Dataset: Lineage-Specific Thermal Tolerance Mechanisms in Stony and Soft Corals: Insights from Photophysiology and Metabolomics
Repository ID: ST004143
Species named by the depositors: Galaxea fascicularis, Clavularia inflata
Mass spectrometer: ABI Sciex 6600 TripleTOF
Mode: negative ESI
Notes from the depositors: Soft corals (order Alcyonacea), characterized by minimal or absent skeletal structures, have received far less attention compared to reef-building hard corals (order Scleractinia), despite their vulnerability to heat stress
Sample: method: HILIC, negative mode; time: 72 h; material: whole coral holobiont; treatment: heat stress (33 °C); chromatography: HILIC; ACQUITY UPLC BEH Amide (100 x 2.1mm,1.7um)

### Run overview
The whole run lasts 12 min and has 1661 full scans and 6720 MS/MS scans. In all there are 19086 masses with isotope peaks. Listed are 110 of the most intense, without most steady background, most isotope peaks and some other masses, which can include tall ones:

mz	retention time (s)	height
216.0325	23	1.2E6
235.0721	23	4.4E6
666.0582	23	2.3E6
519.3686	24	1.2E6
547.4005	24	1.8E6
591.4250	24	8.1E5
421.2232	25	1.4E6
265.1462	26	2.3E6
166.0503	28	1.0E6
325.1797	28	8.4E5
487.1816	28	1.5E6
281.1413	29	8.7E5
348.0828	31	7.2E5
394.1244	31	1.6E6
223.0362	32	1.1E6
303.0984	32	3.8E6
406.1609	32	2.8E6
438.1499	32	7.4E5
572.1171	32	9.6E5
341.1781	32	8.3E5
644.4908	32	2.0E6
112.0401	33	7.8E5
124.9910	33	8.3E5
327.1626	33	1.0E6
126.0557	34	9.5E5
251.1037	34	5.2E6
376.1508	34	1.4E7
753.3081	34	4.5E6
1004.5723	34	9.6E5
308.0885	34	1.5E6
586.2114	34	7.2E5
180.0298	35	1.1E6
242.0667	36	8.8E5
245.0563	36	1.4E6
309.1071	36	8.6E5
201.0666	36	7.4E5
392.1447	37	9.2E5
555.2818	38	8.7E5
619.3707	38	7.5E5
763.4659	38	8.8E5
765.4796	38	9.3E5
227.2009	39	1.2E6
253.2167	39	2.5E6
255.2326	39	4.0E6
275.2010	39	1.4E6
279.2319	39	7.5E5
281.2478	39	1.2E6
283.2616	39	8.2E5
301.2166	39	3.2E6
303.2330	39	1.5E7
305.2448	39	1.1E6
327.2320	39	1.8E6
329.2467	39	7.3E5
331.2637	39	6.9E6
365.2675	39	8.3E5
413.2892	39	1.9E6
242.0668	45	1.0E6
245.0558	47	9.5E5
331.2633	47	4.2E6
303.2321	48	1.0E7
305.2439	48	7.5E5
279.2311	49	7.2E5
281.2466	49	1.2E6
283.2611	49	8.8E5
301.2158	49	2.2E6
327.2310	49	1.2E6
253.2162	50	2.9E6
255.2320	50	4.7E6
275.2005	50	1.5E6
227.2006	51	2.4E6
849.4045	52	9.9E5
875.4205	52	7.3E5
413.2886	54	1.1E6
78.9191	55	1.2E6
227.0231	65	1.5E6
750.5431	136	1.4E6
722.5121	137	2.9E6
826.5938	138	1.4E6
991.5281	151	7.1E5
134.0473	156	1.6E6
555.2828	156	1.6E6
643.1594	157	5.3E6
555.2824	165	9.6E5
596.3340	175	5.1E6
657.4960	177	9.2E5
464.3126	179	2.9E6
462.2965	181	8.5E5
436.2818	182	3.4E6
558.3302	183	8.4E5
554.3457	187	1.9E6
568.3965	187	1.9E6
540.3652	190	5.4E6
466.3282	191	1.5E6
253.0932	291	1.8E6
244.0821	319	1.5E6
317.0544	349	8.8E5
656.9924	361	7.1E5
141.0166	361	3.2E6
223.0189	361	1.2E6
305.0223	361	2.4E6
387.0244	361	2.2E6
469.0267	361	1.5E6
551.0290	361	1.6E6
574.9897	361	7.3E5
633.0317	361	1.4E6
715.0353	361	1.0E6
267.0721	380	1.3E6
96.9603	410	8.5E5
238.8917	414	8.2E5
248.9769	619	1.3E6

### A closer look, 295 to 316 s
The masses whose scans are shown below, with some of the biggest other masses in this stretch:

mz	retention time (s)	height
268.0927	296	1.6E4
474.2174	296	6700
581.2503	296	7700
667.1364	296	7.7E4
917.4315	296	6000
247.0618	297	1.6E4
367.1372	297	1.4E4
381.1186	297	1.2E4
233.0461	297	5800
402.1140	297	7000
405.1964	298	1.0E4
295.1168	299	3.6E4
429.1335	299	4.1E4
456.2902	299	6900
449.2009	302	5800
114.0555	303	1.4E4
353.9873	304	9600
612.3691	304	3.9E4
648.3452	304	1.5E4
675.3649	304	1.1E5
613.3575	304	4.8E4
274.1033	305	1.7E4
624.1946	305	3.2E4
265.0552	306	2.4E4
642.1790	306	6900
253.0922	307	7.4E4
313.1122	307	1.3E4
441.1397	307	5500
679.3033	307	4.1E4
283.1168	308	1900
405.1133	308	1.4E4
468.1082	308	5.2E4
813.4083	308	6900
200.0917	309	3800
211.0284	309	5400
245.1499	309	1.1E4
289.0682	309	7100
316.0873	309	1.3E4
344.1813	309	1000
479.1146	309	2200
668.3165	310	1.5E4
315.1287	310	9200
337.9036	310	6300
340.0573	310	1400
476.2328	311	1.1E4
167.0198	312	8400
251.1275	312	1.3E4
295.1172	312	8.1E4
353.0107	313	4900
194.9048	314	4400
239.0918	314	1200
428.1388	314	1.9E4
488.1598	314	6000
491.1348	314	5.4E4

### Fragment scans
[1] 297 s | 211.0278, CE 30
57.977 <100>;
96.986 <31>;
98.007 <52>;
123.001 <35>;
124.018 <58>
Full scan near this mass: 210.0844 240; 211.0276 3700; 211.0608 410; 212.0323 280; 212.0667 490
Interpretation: Likely formula C7H8N4O2S ([M-H]-, ion C7H7N4O2S-). A better scan would help confirm this.
Peak formulas, by exact mass: 123.001 C5H3N2S- (loss of C2H4N2O2); 98.007 C4H4NS-; 96.986 C3HN2S-; 57.977 CNS-

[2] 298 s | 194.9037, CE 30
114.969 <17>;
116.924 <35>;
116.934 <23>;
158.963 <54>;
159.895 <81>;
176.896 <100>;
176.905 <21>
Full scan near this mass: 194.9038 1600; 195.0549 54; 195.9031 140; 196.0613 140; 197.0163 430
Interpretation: Reads as inorganic or metal-containing ion.

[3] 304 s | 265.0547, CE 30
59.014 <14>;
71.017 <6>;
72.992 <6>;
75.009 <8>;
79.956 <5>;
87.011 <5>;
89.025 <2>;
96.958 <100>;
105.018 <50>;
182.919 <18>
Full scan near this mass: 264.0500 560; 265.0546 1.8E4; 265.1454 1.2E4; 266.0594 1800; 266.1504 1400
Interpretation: Likely formula C13H14O4S ([M-H]-, ion C13H13O4S-). A better scan would help confirm this.
Peak formulas, by exact mass: 105.018 C3H5O4-; 96.958 HO4S-; 75.009 C2H3O3-; 72.992 C2HO3-; 59.014 C2H3O2-

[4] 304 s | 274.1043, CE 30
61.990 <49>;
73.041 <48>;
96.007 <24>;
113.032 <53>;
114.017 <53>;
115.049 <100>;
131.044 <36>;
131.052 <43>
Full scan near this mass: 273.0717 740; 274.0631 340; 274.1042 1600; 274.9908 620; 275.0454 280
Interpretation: Composition C10H16N3O6-; not identified further.

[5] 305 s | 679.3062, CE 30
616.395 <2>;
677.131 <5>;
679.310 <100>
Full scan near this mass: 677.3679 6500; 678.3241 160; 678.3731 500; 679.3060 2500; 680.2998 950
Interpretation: Best ion formula, uncertain: C40H43N2O8-. A better scan would help confirm this.

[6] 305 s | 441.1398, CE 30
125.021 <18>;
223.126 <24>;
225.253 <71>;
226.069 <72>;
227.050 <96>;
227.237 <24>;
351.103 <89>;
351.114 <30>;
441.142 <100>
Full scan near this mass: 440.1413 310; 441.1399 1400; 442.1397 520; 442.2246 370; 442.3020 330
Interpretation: Composition C20H25O11-; not identified further. A better scan would help confirm this.

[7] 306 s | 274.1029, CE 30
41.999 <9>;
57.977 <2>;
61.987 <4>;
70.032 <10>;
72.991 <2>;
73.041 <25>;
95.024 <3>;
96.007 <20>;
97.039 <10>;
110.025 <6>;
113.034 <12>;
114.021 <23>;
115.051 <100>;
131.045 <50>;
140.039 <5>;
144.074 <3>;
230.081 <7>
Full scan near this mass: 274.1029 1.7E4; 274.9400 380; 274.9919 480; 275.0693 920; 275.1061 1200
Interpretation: Likely formula C10H17N3O6 ([M-H]-, ion C10H16N3O6-). Likely class: Carboxylic acids and derivatives.
Ranked candidates for C10H17N3O6 [M-H]-: CC(=O)NC(C(=O)NC(CC(N)=O)C(=O)O)C(C)O (in silico) 10%; other 90%
Peak formulas, by exact mass: 131.045 C4H7N2O3-; 115.051 C4H7N2O2-; 114.021 C4H4NO3-; 113.034 C4H5N2O2-; 110.025 C5H4NO2-; 97.039 C4H5N2O-; 96.007 C4H2NO2-; 73.041 C2H5N2O-; 70.032 C3H4NO-; 41.999 CNO-

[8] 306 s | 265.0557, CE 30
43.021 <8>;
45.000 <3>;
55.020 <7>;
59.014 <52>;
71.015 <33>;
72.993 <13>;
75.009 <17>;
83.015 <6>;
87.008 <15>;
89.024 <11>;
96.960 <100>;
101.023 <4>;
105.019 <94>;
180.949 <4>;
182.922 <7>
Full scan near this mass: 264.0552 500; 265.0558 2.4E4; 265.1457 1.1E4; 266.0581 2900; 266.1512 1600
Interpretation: Likely formula C13H14O4S ([M-H]-, ion C13H13O4S-). A better scan would help confirm this.
Peak formulas, by exact mass: 105.019 C3H5O4-; 101.023 C4H5O3-; 96.960 HO4S-; 89.024 C3H5O3-; 87.008 C3H3O3-; 83.015 C4H3O2-; 75.009 C2H3O3-; 72.993 C2HO3-; 71.015 C3H3O2-; 59.014 C2H3O2-; 55.020 C3H3O-

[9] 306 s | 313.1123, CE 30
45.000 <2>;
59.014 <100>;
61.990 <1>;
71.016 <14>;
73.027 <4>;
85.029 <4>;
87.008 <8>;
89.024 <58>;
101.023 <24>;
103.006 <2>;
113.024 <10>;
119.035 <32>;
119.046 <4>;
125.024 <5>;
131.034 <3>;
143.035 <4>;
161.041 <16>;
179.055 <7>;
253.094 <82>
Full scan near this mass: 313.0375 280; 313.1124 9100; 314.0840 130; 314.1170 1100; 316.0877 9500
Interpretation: Likely formula C9H18O8 ([M+CH3COO]-, ion C11H21O10-).
Ranked candidates for C9H18O8 [M+CH3COO]-: OCC(O)COC1OC(CO)C(O)C(O)C1O 27%; 2-(alpha-galactosyl)glycerol, OCC(CO)OC1OC(CO)C(O)C(O)C1O 12%; 3-(2,3-dihydroxypropoxy)-6-(hydroxymethyl)oxane-2,4,5-triol, OCC(O)COC1C(O)OC(CO)C(O)C1O 7%; 6-(2,3-dihydroxypropoxymethyl)oxane-2,3,4,5-tetrol, OCC(O)COCC1OC(O)C(O)C(O)C1O 4%; CC(O)(CO)OC1OC(CO)C(O)C(O)C1O 3%; other 47%
Peak formulas, by exact mass: 253.094 C9H17O8- (loss of C2H4O2); 179.055 C6H11O6-; 125.024 C6H5O3-; 119.035 C4H7O4-; 113.024 C5H5O3-; 101.023 C4H5O3-; 89.024 C3H5O3-; 87.008 C3H3O3-; 85.029 C4H5O2-; 59.014 C2H3O2-

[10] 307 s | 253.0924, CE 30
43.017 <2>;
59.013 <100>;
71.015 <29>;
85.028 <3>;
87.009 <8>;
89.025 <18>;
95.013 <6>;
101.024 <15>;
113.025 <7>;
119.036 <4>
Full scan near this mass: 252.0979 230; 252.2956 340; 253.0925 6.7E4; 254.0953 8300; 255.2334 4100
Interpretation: Comes out with scan 9, and the two masses fit one molecule, C9H18O8, as [M+CH3COO]- there and [M-H]- here. That would make the ion C9H17O8-.
Ranked candidates: 2-(alpha-galactosyl)glycerol, OCC(CO)OC1OC(CO)C(O)C(O)C1O as [M-H]- 25%; OCC(O)COC1OC(CO)C(O)C(O)C1O as [M-H]- 16%; Eleutheroside C, CCOC1OC(CO)C(O)C(O)C1O as [M+HCOO]- 3%; other 56%
Peak formulas, by exact mass: 119.036 C4H7O4-; 113.025 C5H5O3-; 101.024 C4H5O3-; 95.013 C5H3O2-; 89.025 C3H5O3-; 87.009 C3H3O3-; 71.015 C3H3O2-; 59.013 C2H3O2-

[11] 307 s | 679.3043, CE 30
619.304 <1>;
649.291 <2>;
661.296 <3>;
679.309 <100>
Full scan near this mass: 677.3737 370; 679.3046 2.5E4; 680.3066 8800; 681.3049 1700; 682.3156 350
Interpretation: Likely formula C40H44N2O8 ([M-H]-, ion C40H43N2O8-).
Ranked candidates for C40H44N2O8 [M-H]-: O=C1CCC2(O)C3Cc4cc(-c5cc6c7c(c5O)OC5C(=O)CCC8(O)C(C6)N(CC6CC6)CCC758)c(O)c5c4C2(CCN3CC2CC2)C1O5 50%; other 50%
Peak formulas, by exact mass: 679.309 C40H43N2O8- precursor; 661.296 C40H41N2O7- (loss of H2O); 649.291 C39H41N2O7- (loss of CH2O)

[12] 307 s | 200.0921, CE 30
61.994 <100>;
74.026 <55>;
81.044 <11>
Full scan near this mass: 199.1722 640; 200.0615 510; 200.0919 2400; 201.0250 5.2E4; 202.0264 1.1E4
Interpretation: Best ion formula, uncertain: C9H14NO4-. A better scan would help confirm this. Much of the strong signal is not assigned to this ion.

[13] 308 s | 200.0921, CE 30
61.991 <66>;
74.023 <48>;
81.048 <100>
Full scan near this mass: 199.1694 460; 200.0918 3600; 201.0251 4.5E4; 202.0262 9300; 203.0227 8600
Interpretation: Best ion formula, uncertain: C9H14NO4-. A better scan would help confirm this. Much of the strong signal is not assigned to this ion.

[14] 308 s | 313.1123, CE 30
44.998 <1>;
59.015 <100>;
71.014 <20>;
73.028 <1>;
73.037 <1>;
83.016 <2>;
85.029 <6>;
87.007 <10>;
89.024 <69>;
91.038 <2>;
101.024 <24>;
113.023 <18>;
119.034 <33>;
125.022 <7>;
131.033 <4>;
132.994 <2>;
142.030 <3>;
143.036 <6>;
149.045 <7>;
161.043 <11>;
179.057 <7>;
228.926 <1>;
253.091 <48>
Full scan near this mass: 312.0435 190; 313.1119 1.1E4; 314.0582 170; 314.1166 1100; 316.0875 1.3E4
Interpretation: Likely formula C9H18O8 ([M+CH3COO]-, ion C11H21O10-).
Ranked candidates for C9H18O8 [M+CH3COO]-: OCC(O)COC1OC(CO)C(O)C(O)C1O 27%; 2-(alpha-galactosyl)glycerol, OCC(CO)OC1OC(CO)C(O)C(O)C1O 12%; 3-(2,3-dihydroxypropoxy)-6-(hydroxymethyl)oxane-2,4,5-triol, OCC(O)COC1C(O)OC(CO)C(O)C1O 7%; 6-(2,3-dihydroxypropoxymethyl)oxane-2,3,4,5-tetrol, OCC(O)COCC1OC(O)C(O)C(O)C1O 4%; CC(O)(CO)OC1OC(CO)C(O)C(O)C1O 3%; other 47%
Peak formulas, by exact mass: 253.091 C9H17O8- (loss of C2H4O2); 179.057 C6H11O6-; 149.045 C5H9O5-; 143.036 C6H7O4-; 131.033 C5H7O4-; 119.034 C4H7O4-; 113.023 C5H5O3-; 101.024 C4H5O3-; 89.024 C3H5O3-; 85.029 C4H5O2-; 71.014 C3H3O2-; 59.015 C2H3O2-

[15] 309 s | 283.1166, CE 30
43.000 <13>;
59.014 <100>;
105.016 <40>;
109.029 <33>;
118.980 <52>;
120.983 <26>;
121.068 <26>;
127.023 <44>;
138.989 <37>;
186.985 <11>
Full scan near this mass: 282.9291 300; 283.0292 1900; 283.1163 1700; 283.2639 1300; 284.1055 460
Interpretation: Best ion formula, uncertain: C14H19O6-. A better scan would help confirm this. The spectrum may be mixed.
Peak formulas, by exact mass: 121.068 C8H9O-; 109.029 C6H5O2-; 59.014 C2H3O2-

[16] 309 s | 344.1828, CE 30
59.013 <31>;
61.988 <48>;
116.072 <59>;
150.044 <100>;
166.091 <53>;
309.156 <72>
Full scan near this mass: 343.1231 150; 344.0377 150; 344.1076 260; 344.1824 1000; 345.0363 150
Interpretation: Composition C15H26N3O6-; not identified further. A better scan would help confirm this.
Peak formulas, by exact mass: 116.072 C5H10NO2-; 59.013 C2H3O2-

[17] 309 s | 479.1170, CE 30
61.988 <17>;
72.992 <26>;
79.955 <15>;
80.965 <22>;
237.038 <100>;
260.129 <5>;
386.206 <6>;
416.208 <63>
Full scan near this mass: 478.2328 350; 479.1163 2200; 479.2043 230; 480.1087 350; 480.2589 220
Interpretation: Best ion formula, uncertain: C20H22F3O10-. Another ion of the same compound would help confirm this.

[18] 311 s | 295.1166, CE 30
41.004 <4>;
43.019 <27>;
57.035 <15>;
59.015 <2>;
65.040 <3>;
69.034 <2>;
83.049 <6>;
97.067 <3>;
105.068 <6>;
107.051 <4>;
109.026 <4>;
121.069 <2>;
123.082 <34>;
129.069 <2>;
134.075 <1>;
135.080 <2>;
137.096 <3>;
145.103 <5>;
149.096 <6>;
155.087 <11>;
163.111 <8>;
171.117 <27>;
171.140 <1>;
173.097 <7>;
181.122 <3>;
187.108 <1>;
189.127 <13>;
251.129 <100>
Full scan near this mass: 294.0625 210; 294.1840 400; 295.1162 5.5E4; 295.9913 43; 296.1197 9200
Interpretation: Likely formula C15H20O6 ([M-H]-, ion C15H19O6-).
Ranked candidates for C15H20O6 [M-H]-: CC(C=CC1(O)C2(C)CC(O)CC1(C)C(=O)O2)=CC(=O)O 16%; other 84%
Peak formulas, by exact mass: 251.129 C14H19O4- (loss of CO2); 189.127 C13H17O-; 173.097 C12H13O-; 171.117 C13H15-; 155.087 C12H11-; 149.096 C10H13O-; 145.103 C11H13-; 123.082 C8H11O-; 107.051 C7H7O-; 83.049 C5H7O-; 57.035 C3H5O-; 43.019 C2H3O-

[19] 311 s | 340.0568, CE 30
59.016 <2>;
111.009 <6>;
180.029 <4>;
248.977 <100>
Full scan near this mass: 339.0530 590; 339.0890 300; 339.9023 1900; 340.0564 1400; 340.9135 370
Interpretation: Best ion formula, uncertain: C11H15N3NaO6S-. Another ion of the same compound would help confirm this. Much of the strong signal is not assigned to this ion. The spectrum may be mixed.

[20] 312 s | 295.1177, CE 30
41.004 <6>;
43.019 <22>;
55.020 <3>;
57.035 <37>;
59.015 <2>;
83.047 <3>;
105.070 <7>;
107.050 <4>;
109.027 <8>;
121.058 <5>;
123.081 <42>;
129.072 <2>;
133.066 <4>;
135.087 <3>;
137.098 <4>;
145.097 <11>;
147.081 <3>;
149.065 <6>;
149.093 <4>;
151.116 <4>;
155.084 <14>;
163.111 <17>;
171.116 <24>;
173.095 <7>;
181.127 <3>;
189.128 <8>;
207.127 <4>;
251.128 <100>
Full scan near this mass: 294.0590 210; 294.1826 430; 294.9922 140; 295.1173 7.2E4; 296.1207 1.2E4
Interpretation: Likely formula C15H20O6 ([M-H]-, ion C15H19O6-).
Ranked candidates for C15H20O6 [M-H]-: CC(C=CC1(O)C2(C)CC(O)CC1(C)C(=O)O2)=CC(=O)O 16%; other 84%
Peak formulas, by exact mass: 251.128 C14H19O4- (loss of CO2); 189.128 C13H17O-; 171.116 C13H15-; 163.111 C11H15O-; 137.098 C9H13O-; 133.066 C9H9O-; 123.081 C8H11O-; 107.050 C7H7O-; 105.070 C8H9-; 57.035 C3H5O-; 43.019 C2H3O-; 41.004 C2HO-

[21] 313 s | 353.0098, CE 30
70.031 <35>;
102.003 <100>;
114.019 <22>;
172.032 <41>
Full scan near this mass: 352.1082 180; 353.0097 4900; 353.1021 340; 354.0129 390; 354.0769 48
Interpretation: Likely formula C10H14N2O8S2 ([M-H]-, ion C10H13N2O8S2-). Likely class: Carboxylic acids and derivatives. A better scan would help confirm this.
Peak formulas, by exact mass: 114.019 C4H4NO3-; 102.003 C3H4NOS-; 70.031 C3H4NO-

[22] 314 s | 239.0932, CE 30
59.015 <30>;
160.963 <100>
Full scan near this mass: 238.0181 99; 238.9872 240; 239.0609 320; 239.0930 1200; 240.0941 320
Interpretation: Best ion formula, uncertain: C12H15O5-. A better scan would help confirm this. Much of the strong signal is not assigned to this ion.

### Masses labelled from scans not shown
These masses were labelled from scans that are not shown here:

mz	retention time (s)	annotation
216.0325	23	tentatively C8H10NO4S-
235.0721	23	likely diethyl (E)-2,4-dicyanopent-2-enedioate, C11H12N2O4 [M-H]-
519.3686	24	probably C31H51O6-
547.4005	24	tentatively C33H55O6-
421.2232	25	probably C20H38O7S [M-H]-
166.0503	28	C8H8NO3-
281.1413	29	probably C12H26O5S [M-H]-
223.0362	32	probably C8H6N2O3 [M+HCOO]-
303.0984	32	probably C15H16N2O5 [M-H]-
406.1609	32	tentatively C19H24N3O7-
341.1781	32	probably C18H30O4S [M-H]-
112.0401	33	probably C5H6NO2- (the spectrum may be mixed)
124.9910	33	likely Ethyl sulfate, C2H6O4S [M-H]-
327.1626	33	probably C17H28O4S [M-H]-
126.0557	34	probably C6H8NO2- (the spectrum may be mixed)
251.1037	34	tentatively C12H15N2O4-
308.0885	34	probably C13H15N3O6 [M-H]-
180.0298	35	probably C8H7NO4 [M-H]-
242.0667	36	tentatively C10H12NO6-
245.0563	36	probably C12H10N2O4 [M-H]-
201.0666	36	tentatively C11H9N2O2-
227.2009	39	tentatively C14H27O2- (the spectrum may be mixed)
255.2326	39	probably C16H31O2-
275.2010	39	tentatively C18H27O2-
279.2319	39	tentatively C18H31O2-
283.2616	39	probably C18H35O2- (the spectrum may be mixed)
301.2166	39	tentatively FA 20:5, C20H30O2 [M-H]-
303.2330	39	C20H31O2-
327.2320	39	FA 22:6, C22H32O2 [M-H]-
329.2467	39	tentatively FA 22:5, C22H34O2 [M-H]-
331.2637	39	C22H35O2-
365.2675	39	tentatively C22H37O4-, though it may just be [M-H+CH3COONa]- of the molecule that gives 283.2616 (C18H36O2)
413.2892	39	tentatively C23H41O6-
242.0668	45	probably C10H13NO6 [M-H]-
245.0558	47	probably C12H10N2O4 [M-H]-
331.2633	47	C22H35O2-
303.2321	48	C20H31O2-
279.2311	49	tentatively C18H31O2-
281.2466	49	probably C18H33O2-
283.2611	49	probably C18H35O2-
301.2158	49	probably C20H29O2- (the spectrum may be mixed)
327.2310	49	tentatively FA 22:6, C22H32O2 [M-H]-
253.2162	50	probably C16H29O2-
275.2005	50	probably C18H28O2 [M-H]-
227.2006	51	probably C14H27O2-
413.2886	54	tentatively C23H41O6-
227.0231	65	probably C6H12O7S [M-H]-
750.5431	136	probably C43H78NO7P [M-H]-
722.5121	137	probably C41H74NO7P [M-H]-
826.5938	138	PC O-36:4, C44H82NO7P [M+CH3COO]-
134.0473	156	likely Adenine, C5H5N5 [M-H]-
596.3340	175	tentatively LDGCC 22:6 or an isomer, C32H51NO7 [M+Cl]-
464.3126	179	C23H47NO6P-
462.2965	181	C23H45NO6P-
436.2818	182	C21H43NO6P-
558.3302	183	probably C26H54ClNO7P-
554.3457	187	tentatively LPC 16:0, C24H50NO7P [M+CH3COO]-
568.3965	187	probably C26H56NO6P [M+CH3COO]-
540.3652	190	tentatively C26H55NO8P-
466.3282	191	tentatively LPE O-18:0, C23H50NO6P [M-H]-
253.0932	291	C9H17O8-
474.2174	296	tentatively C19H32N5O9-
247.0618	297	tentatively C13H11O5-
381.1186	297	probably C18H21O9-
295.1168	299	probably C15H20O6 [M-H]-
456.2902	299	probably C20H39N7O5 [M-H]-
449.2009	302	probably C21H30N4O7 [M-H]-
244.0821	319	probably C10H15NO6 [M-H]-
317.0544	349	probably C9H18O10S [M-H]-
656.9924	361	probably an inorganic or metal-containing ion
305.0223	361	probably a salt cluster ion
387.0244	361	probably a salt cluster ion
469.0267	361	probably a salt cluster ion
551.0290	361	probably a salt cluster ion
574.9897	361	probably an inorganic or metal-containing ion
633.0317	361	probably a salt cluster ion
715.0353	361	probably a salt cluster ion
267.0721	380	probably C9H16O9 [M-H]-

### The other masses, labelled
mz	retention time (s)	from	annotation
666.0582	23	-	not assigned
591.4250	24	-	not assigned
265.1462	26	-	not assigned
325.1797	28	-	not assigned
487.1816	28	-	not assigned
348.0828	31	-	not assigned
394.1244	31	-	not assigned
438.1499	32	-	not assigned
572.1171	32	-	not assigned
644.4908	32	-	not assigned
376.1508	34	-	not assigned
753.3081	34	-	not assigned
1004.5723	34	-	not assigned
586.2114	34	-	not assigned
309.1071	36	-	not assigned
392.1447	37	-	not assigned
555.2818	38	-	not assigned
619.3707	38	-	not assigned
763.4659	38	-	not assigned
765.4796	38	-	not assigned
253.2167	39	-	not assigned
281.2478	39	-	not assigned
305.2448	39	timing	probably [M+Na-2H]- of the molecule that gives 283.2616 (C18H36O2)
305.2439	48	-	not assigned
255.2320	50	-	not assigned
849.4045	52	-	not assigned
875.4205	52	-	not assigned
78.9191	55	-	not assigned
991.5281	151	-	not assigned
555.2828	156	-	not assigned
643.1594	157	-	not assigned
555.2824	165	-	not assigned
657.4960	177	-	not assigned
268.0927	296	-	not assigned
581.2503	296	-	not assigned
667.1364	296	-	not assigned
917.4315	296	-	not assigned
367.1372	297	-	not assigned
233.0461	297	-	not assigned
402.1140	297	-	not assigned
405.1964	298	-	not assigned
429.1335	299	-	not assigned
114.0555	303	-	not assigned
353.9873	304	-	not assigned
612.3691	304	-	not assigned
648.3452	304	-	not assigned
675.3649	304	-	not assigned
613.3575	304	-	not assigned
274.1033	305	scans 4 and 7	probably C10H17N3O6 [M-H]-
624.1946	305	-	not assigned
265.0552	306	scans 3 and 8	probably C13H14O4S [M-H]-
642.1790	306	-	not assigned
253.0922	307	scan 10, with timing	probably [M-H]- of the molecule that gives 313.1122 (C9H18O8)
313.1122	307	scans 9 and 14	probably C9H18O8 [M+CH3COO]-
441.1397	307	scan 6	probably C20H25O11-
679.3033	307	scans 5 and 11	probably C40H44N2O8 [M-H]-
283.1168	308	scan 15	tentatively C14H19O6- (the spectrum may be mixed)
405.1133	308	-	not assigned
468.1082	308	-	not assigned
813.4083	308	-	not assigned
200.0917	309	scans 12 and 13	tentatively C9H14NO4- (the spectrum may be mixed)
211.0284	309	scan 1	probably C7H8N4O2S [M-H]-
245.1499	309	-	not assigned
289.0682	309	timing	probably [M+Cl]- of the molecule that gives 313.1122 (C9H18O8)
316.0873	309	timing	probably [M+NO3]- of the molecule that gives 313.1122 (C9H18O8)
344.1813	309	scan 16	probably C15H26N3O6-
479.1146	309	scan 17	tentatively C20H22F3O10-
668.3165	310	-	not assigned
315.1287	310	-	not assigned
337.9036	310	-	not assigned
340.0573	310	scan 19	tentatively C11H15N3NaO6S- (the spectrum may be mixed)
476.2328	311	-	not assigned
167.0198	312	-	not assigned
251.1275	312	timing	probably an in-source fragment of the molecule that gives 295.1172 (C15H20O6)
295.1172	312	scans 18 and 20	probably C15H20O6 [M-H]-
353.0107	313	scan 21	probably C10H14N2O8S2 [M-H]-
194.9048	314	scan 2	probably an inorganic or metal-containing ion
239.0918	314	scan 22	tentatively C12H15O5- (the spectrum may be mixed)
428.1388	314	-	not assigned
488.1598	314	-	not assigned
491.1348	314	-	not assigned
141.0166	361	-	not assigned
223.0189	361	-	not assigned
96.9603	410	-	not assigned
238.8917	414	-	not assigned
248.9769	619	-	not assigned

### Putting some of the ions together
- At 39 s, 2 masses probably come from one molecule, C18H36O2: 283.2616 [M-H]- and 305.2448 [M+Na-2H]-.
- At 307 s, 4 masses probably come from one molecule, C9H18O8: 313.1122 [M+CH3COO]-, 253.0922 [M-H]-, 289.0682 [M+Cl]- and 316.0873 [M+NO3]-.
- At 312 s, 2 masses probably come from one molecule, C15H20O6: 295.1172 [M-H]- and 251.1275 fragment.